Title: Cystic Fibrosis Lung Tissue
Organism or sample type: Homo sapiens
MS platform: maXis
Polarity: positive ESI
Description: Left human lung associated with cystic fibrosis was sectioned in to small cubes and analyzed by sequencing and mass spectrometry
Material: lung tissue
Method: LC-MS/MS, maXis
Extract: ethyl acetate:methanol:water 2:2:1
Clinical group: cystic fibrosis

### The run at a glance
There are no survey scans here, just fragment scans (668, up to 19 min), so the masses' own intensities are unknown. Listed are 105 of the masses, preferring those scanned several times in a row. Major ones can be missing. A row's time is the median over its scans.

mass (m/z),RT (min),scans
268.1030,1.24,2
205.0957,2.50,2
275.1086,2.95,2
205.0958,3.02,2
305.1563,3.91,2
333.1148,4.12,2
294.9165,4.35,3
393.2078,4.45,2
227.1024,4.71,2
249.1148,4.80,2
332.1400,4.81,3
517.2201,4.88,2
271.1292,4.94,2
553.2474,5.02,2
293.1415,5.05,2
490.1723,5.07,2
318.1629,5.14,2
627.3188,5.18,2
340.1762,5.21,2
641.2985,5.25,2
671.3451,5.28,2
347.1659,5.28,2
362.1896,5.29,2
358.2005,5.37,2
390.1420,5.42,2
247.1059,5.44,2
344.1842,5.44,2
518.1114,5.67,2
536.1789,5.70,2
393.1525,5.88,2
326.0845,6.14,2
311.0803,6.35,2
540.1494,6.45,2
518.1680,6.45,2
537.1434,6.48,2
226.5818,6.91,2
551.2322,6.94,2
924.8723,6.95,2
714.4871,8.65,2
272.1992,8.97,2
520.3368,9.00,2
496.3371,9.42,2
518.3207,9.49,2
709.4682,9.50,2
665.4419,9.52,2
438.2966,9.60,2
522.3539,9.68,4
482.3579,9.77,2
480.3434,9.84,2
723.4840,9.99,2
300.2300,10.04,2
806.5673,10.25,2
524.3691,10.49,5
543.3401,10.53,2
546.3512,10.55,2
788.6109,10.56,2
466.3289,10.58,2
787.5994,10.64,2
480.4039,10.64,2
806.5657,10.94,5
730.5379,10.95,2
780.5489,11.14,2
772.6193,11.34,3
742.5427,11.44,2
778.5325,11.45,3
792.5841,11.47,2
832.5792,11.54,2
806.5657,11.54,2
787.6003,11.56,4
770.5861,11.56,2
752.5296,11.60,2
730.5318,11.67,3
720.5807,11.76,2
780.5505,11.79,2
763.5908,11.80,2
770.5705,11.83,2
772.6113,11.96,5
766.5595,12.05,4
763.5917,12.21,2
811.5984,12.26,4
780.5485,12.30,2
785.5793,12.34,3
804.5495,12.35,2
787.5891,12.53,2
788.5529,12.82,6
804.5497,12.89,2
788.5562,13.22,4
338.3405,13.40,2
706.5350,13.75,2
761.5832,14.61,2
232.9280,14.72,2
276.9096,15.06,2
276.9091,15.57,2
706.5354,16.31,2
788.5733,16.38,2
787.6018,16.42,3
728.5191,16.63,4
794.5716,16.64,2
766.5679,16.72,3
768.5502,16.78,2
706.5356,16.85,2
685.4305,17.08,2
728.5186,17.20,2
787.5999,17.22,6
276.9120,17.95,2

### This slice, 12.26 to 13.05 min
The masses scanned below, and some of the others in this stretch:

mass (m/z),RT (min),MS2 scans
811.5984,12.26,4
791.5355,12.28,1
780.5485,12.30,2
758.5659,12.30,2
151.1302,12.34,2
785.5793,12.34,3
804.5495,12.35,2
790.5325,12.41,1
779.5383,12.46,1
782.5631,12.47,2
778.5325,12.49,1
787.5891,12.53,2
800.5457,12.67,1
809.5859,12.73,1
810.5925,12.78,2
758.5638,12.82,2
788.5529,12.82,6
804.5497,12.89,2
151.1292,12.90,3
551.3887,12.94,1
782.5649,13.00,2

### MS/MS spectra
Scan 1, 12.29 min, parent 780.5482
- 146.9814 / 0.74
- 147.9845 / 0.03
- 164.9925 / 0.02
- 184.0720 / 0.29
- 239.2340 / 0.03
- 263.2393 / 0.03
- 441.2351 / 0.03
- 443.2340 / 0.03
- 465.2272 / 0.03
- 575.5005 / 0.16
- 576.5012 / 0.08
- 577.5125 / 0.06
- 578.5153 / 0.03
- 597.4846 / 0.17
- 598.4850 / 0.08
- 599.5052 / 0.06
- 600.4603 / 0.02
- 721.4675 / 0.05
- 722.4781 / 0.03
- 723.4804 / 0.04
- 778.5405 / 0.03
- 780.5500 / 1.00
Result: Tentatively the lipid PC 34:2 (C42H80NO8P, [M+Na]+). (p = 0.62).
Peaks: 780.5500: C42H80NNaO8P+ (precursor) | 599.5052: C39H67O4+ | 578.5153: C36H68NO4+ | 146.9814: C2H5NaO4P+

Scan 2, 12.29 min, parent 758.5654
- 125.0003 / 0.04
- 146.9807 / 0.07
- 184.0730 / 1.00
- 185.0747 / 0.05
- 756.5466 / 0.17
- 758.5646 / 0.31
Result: Likely formula C42H80NO8P ([M+H]+, ion C42H81NO8P+). (p = 0.96)

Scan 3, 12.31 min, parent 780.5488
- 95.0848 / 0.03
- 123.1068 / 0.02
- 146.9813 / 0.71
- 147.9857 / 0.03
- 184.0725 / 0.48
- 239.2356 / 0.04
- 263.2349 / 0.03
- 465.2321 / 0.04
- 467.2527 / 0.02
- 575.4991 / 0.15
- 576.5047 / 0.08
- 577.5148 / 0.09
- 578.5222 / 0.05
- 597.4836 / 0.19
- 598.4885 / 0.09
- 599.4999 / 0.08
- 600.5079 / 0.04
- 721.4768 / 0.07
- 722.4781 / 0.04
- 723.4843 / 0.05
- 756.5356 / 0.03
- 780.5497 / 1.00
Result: Likely the lipid PC 34:2 (C42H80NO8P, [M+Na]+). Another ion of the same compound would help confirm this. (p = 0.84).
Peaks: 780.5497: C42H80NNaO8P+ (precursor) | 721.4768: C39H71NaO8P+ (loss of C3H9N) | 239.2356: C16H31O+ | 146.9813: C2H5NaO4P+ | 95.0848: C7H11+

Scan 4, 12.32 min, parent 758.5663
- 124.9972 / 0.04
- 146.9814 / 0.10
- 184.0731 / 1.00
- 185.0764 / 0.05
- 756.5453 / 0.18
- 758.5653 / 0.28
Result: Likely formula C42H80NO8P ([M+H]+, ion C42H81NO8P+). A better scan would help confirm this. (p = 0.89)

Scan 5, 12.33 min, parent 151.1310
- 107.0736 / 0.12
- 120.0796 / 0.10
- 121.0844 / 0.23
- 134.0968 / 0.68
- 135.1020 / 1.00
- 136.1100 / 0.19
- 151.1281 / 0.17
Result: By mass alone: 121.0844 C5H13O3+.

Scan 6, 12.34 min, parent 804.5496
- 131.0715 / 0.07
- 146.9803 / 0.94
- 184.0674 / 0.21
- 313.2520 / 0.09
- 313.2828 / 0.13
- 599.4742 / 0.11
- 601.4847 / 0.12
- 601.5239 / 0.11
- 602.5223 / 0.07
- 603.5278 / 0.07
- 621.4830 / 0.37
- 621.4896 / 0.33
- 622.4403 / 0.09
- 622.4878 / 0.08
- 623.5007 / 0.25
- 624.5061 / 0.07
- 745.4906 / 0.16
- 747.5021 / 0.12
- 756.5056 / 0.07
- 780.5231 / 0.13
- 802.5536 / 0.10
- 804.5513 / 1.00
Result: Tentative composition C46H79NO8P+.

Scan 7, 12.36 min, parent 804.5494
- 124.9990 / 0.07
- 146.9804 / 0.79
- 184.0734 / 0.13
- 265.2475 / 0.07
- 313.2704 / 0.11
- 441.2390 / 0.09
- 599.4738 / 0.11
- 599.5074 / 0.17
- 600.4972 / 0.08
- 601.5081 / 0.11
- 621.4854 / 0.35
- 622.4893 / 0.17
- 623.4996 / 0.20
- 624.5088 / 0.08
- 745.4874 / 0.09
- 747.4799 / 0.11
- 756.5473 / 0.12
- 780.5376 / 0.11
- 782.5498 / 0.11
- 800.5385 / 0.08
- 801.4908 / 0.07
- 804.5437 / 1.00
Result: Likely formula C44H80NO8P ([M+Na]+, ion C44H80NNaO8P+). (p = 0.76). Likely class: Glycerophospholipids.
Peaks: 804.5437: C44H80NNaO8P+ (precursor) | 747.4799: C40H71NNaO8P+• | 622.4893: C35H70NNaO4P+ (loss of C9H10O4) | 146.9804: C2H5NaO4P+

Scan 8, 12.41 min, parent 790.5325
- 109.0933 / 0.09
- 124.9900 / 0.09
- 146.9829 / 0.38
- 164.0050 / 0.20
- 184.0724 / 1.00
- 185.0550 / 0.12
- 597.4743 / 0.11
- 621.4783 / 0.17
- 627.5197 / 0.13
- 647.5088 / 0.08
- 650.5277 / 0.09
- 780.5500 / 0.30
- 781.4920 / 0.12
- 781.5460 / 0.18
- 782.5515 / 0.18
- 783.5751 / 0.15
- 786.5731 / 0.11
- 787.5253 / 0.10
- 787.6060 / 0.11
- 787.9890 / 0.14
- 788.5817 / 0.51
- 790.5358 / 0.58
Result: Likely formula C45H78NO9P ([M+H-H2O]+, ion C45H77NO8P+).

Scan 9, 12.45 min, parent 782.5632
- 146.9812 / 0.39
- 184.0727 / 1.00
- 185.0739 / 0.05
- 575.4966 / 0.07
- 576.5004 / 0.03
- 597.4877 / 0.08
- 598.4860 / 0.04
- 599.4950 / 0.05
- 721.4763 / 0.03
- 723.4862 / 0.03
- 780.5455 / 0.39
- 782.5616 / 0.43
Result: Tentative composition C44H81NO8P+. (p = 0.70) Likely class: Glycerophospholipids.

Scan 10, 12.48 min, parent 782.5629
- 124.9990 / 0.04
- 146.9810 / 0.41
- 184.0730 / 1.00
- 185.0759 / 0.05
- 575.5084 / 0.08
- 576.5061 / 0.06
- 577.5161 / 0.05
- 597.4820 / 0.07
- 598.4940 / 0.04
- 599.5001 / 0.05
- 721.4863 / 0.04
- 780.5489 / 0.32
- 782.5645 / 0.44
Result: Tentative composition C44H81NO8P+. (p = 0.70).
Peaks: 782.5645: C44H81NO8P+ (precursor) | 599.5001: C39H67O4+ (loss of C5H14NO4P) | 577.5161: C37H69O4+ | 576.5061: C33H71NO4P+

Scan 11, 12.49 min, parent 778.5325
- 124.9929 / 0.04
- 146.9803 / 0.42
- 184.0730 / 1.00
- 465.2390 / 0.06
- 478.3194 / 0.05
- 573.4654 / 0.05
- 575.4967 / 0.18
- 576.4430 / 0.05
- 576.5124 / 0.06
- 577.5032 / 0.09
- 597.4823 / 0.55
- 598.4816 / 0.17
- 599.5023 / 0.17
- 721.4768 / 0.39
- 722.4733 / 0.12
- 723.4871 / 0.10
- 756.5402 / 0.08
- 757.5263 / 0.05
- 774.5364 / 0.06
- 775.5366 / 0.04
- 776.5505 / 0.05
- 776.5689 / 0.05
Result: Tentative composition C42H78NNaO8P+. (p = 0.59).
Peaks: 723.4871: C39H73NaO8P+ (loss of C3H5N) | 722.4733: C38H70NNaO8P+ (loss of C4H8) | 721.4768: C39H71NaO8P+ (loss of C3H7N) | 465.2390: C23H39NaO6P+ | 146.9803: C2H5NaO4P+

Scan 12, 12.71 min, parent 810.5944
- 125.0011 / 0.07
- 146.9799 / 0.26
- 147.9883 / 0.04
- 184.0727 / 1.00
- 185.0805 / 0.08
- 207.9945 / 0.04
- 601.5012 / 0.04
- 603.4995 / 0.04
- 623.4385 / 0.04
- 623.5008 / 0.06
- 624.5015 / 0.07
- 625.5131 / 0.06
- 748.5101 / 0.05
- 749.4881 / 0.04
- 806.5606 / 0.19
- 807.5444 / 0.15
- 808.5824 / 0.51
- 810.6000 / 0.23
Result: Likely formula C46H84NO8P ([M+H]+, ion C46H85NO8P+).

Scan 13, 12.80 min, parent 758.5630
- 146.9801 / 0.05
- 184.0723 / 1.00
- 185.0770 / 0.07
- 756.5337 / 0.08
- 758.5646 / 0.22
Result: [M+H]+ of PC 34:2, C42H80NO8P. (p = 0.96)

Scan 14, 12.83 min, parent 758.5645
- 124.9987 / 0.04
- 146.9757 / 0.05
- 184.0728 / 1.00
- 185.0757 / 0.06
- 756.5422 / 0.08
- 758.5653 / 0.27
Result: PC 34:2, C42H80NO8P, [M+H]+; phosphatidylcholine by its class-specific fragments.
Peaks: 758.5653: C42H81NO8P+ (precursor) | 124.9987: C2H6O4P+

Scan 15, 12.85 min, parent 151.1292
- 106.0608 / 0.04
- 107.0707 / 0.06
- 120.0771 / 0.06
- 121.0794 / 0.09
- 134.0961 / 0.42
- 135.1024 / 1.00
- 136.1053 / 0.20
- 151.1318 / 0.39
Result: Unassigned.

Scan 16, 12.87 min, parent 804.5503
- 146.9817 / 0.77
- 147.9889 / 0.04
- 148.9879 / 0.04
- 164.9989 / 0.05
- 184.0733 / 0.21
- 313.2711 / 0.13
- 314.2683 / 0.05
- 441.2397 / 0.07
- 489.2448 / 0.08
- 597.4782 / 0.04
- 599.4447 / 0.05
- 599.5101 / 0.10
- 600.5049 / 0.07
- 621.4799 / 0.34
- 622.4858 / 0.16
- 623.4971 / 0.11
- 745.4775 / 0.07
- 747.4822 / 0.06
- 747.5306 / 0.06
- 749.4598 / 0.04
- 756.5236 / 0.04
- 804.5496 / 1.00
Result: Tentative composition C46H79NO8P+. (p = 0.65).
Peaks: 804.5496: C46H79NO8P+ (precursor) | 747.5306: C44H76O7P+ (loss of C2H3NO) | 745.4775: C43H70O8P+ (loss of C3H9N) | 314.2683: C18H36NO3+ | 313.2711: C19H37O3+

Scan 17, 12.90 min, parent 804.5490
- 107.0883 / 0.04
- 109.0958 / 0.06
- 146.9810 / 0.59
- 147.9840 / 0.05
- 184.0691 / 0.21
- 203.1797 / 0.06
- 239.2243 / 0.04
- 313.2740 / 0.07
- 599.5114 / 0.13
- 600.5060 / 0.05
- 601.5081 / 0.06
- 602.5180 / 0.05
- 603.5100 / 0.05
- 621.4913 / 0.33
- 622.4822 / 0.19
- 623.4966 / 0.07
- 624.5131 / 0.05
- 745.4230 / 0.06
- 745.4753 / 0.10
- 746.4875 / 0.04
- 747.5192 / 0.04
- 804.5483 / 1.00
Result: Tentative composition C46H79NO8P+.

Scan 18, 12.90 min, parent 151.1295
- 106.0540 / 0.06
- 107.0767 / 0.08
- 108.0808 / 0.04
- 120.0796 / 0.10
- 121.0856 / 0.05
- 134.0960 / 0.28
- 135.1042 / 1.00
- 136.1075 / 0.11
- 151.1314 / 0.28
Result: Unknown.

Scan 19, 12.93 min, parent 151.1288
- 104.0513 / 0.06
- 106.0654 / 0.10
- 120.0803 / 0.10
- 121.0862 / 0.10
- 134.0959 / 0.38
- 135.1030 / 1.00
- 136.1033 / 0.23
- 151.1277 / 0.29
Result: Unassigned.

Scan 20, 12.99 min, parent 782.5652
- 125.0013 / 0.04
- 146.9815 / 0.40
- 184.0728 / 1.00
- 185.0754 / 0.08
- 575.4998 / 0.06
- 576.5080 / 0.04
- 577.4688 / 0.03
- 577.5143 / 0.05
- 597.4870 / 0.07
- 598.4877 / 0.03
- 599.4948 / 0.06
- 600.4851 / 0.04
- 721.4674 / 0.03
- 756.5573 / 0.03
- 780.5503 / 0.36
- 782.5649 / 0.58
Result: Tentative composition C44H81NO8P+. (p = 0.70).
Peaks: 782.5649: C44H81NO8P+ (precursor) | 577.5143: C37H69O4+ | 575.4998: C37H67O4+

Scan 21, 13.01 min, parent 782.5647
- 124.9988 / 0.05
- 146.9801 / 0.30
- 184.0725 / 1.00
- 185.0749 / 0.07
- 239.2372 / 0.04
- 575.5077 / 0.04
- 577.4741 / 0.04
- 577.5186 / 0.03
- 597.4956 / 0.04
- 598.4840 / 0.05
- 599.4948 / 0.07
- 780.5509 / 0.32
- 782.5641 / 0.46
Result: Tentative composition C44H81NO8P+. (p = 0.70). Likely class: Glycerophospholipids.
Peaks: 782.5641: C44H81NO8P+ (precursor) | 598.4840: C38H64NO4+ | 239.2372: C16H31O+ | 124.9988: C2H6O4P+

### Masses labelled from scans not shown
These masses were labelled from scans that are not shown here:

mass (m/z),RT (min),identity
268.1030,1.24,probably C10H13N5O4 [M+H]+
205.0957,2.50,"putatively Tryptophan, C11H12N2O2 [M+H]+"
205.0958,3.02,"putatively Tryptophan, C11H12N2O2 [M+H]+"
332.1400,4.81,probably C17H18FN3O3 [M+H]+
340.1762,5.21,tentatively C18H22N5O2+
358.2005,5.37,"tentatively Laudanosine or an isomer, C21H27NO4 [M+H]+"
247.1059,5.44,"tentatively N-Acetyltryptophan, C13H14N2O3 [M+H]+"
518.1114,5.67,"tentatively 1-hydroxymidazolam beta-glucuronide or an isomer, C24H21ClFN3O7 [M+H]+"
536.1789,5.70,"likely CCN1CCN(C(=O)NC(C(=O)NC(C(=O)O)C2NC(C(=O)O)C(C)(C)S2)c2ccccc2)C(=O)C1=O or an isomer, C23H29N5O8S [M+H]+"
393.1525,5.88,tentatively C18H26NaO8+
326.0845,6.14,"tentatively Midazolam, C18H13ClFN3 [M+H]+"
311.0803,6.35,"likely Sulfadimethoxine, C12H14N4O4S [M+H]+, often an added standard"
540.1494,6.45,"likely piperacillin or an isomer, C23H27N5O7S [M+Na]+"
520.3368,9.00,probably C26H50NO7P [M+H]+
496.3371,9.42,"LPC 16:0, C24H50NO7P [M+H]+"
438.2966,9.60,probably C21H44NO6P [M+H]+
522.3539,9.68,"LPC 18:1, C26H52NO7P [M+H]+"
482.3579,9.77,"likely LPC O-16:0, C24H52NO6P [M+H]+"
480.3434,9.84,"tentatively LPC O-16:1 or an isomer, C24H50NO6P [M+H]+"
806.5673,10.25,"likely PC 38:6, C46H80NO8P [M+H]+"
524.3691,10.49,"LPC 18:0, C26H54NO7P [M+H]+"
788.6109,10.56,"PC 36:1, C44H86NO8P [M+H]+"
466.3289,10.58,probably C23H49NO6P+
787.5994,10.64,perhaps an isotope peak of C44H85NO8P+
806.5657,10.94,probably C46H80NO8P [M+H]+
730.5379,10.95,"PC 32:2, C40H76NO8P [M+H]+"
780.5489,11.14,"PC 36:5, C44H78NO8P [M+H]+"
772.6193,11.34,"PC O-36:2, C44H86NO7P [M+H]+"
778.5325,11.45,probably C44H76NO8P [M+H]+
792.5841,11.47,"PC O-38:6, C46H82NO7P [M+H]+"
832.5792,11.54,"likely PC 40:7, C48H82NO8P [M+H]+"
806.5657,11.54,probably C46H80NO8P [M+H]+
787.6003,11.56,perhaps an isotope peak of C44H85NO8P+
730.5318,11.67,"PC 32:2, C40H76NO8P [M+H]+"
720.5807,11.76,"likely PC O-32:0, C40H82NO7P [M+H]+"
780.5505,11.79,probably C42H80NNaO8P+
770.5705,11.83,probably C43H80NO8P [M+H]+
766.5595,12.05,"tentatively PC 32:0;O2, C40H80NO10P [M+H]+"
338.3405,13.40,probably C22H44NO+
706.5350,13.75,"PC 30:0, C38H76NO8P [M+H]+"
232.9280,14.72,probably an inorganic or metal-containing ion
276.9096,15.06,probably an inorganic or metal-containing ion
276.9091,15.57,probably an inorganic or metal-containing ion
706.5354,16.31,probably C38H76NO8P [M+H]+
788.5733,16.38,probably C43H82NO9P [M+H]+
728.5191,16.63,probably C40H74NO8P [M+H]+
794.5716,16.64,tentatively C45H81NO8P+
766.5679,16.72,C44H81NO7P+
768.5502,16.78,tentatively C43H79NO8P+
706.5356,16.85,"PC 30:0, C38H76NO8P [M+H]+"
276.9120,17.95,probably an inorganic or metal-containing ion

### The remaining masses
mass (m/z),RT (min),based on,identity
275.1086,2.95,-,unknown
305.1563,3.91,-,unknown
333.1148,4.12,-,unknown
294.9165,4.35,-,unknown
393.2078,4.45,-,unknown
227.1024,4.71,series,"likely a PEG-type polymer or detergent, one of a series with steps of C2H4O"
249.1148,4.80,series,"likely a PEG-type polymer or detergent, one of a series with steps of C2H4O"
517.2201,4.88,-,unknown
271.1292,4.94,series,"likely a PEG-type polymer or detergent, one of a series with steps of C2H4O"
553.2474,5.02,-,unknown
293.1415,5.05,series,"likely a PEG-type polymer or detergent, one of a series with steps of C2H4O"
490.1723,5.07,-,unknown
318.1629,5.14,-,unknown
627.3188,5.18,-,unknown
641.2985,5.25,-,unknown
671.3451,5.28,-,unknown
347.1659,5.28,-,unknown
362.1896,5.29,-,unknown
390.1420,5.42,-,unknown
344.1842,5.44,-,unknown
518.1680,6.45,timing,probably [M+H]+ of the molecule that gives 540.1494 (likely piperacillin or an isomer)
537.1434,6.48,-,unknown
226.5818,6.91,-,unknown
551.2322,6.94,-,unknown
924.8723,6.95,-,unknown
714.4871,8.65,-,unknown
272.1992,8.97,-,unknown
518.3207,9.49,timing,probably [M+Na]+ of the molecule that gives 496.3371 (LPC 16:0)
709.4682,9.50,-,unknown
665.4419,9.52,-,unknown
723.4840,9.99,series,"likely a PEG-type polymer or detergent, one of a series with steps of C2H4O"
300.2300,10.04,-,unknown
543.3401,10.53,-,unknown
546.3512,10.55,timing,probably [M+Na]+ of the molecule that gives 524.3691 (LPC 18:0)
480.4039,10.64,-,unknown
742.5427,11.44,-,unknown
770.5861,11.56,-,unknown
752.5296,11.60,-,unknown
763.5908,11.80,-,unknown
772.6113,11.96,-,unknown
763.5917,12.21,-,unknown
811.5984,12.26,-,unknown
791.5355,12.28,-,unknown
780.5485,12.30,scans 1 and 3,"likely PC 34:2, C42H80NO8P [M+Na]+"
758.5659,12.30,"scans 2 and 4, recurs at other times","probably C42H80NO8P [M+H]+ (perhaps background, or a peak's tail)"
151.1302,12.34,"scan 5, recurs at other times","unknown (perhaps background, or a peak's tail)"
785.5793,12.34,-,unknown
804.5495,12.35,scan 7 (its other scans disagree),probably C44H80NO8P [M+Na]+
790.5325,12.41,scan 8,probably C45H78NO9P [M+H-H2O]+
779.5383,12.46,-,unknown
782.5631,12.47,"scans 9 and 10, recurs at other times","tentatively C44H81NO8P+ (perhaps background, or a peak's tail)"
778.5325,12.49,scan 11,tentatively C42H78NNaO8P+
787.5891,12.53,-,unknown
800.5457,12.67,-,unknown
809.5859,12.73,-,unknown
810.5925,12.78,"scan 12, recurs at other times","probably C46H84NO8P [M+H]+ (perhaps background, or a peak's tail)"
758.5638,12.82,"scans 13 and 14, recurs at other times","PC 34:2, C42H80NO8P [M+H]+ (perhaps background, or a peak's tail)"
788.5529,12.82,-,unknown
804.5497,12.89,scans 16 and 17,tentatively C46H79NO8P+
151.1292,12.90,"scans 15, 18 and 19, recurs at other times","unknown (perhaps background, or a peak's tail)"
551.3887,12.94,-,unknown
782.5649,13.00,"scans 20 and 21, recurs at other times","tentatively C44H81NO8P+ (perhaps background, or a peak's tail)"
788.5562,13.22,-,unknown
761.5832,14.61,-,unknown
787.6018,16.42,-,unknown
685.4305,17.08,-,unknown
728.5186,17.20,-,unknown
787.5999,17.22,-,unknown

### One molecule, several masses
- At 6.45 min, 2 masses probably come from one molecule, likely piperacillin or an isomer (C23H27N5O7S): 540.1494 [M+Na]+ and 518.1680 [M+H]+.
- At 9.42 min, 2 masses probably come from one molecule, LPC 16:0 (C24H50NO7P): 496.3371 [M+H]+ and 518.3207 [M+Na]+.
- At 10.49 min, 2 masses probably come from one molecule, LPC 18:0 (C26H54NO7P): 524.3691 [M+H]+ and 546.3512 [M+Na]+.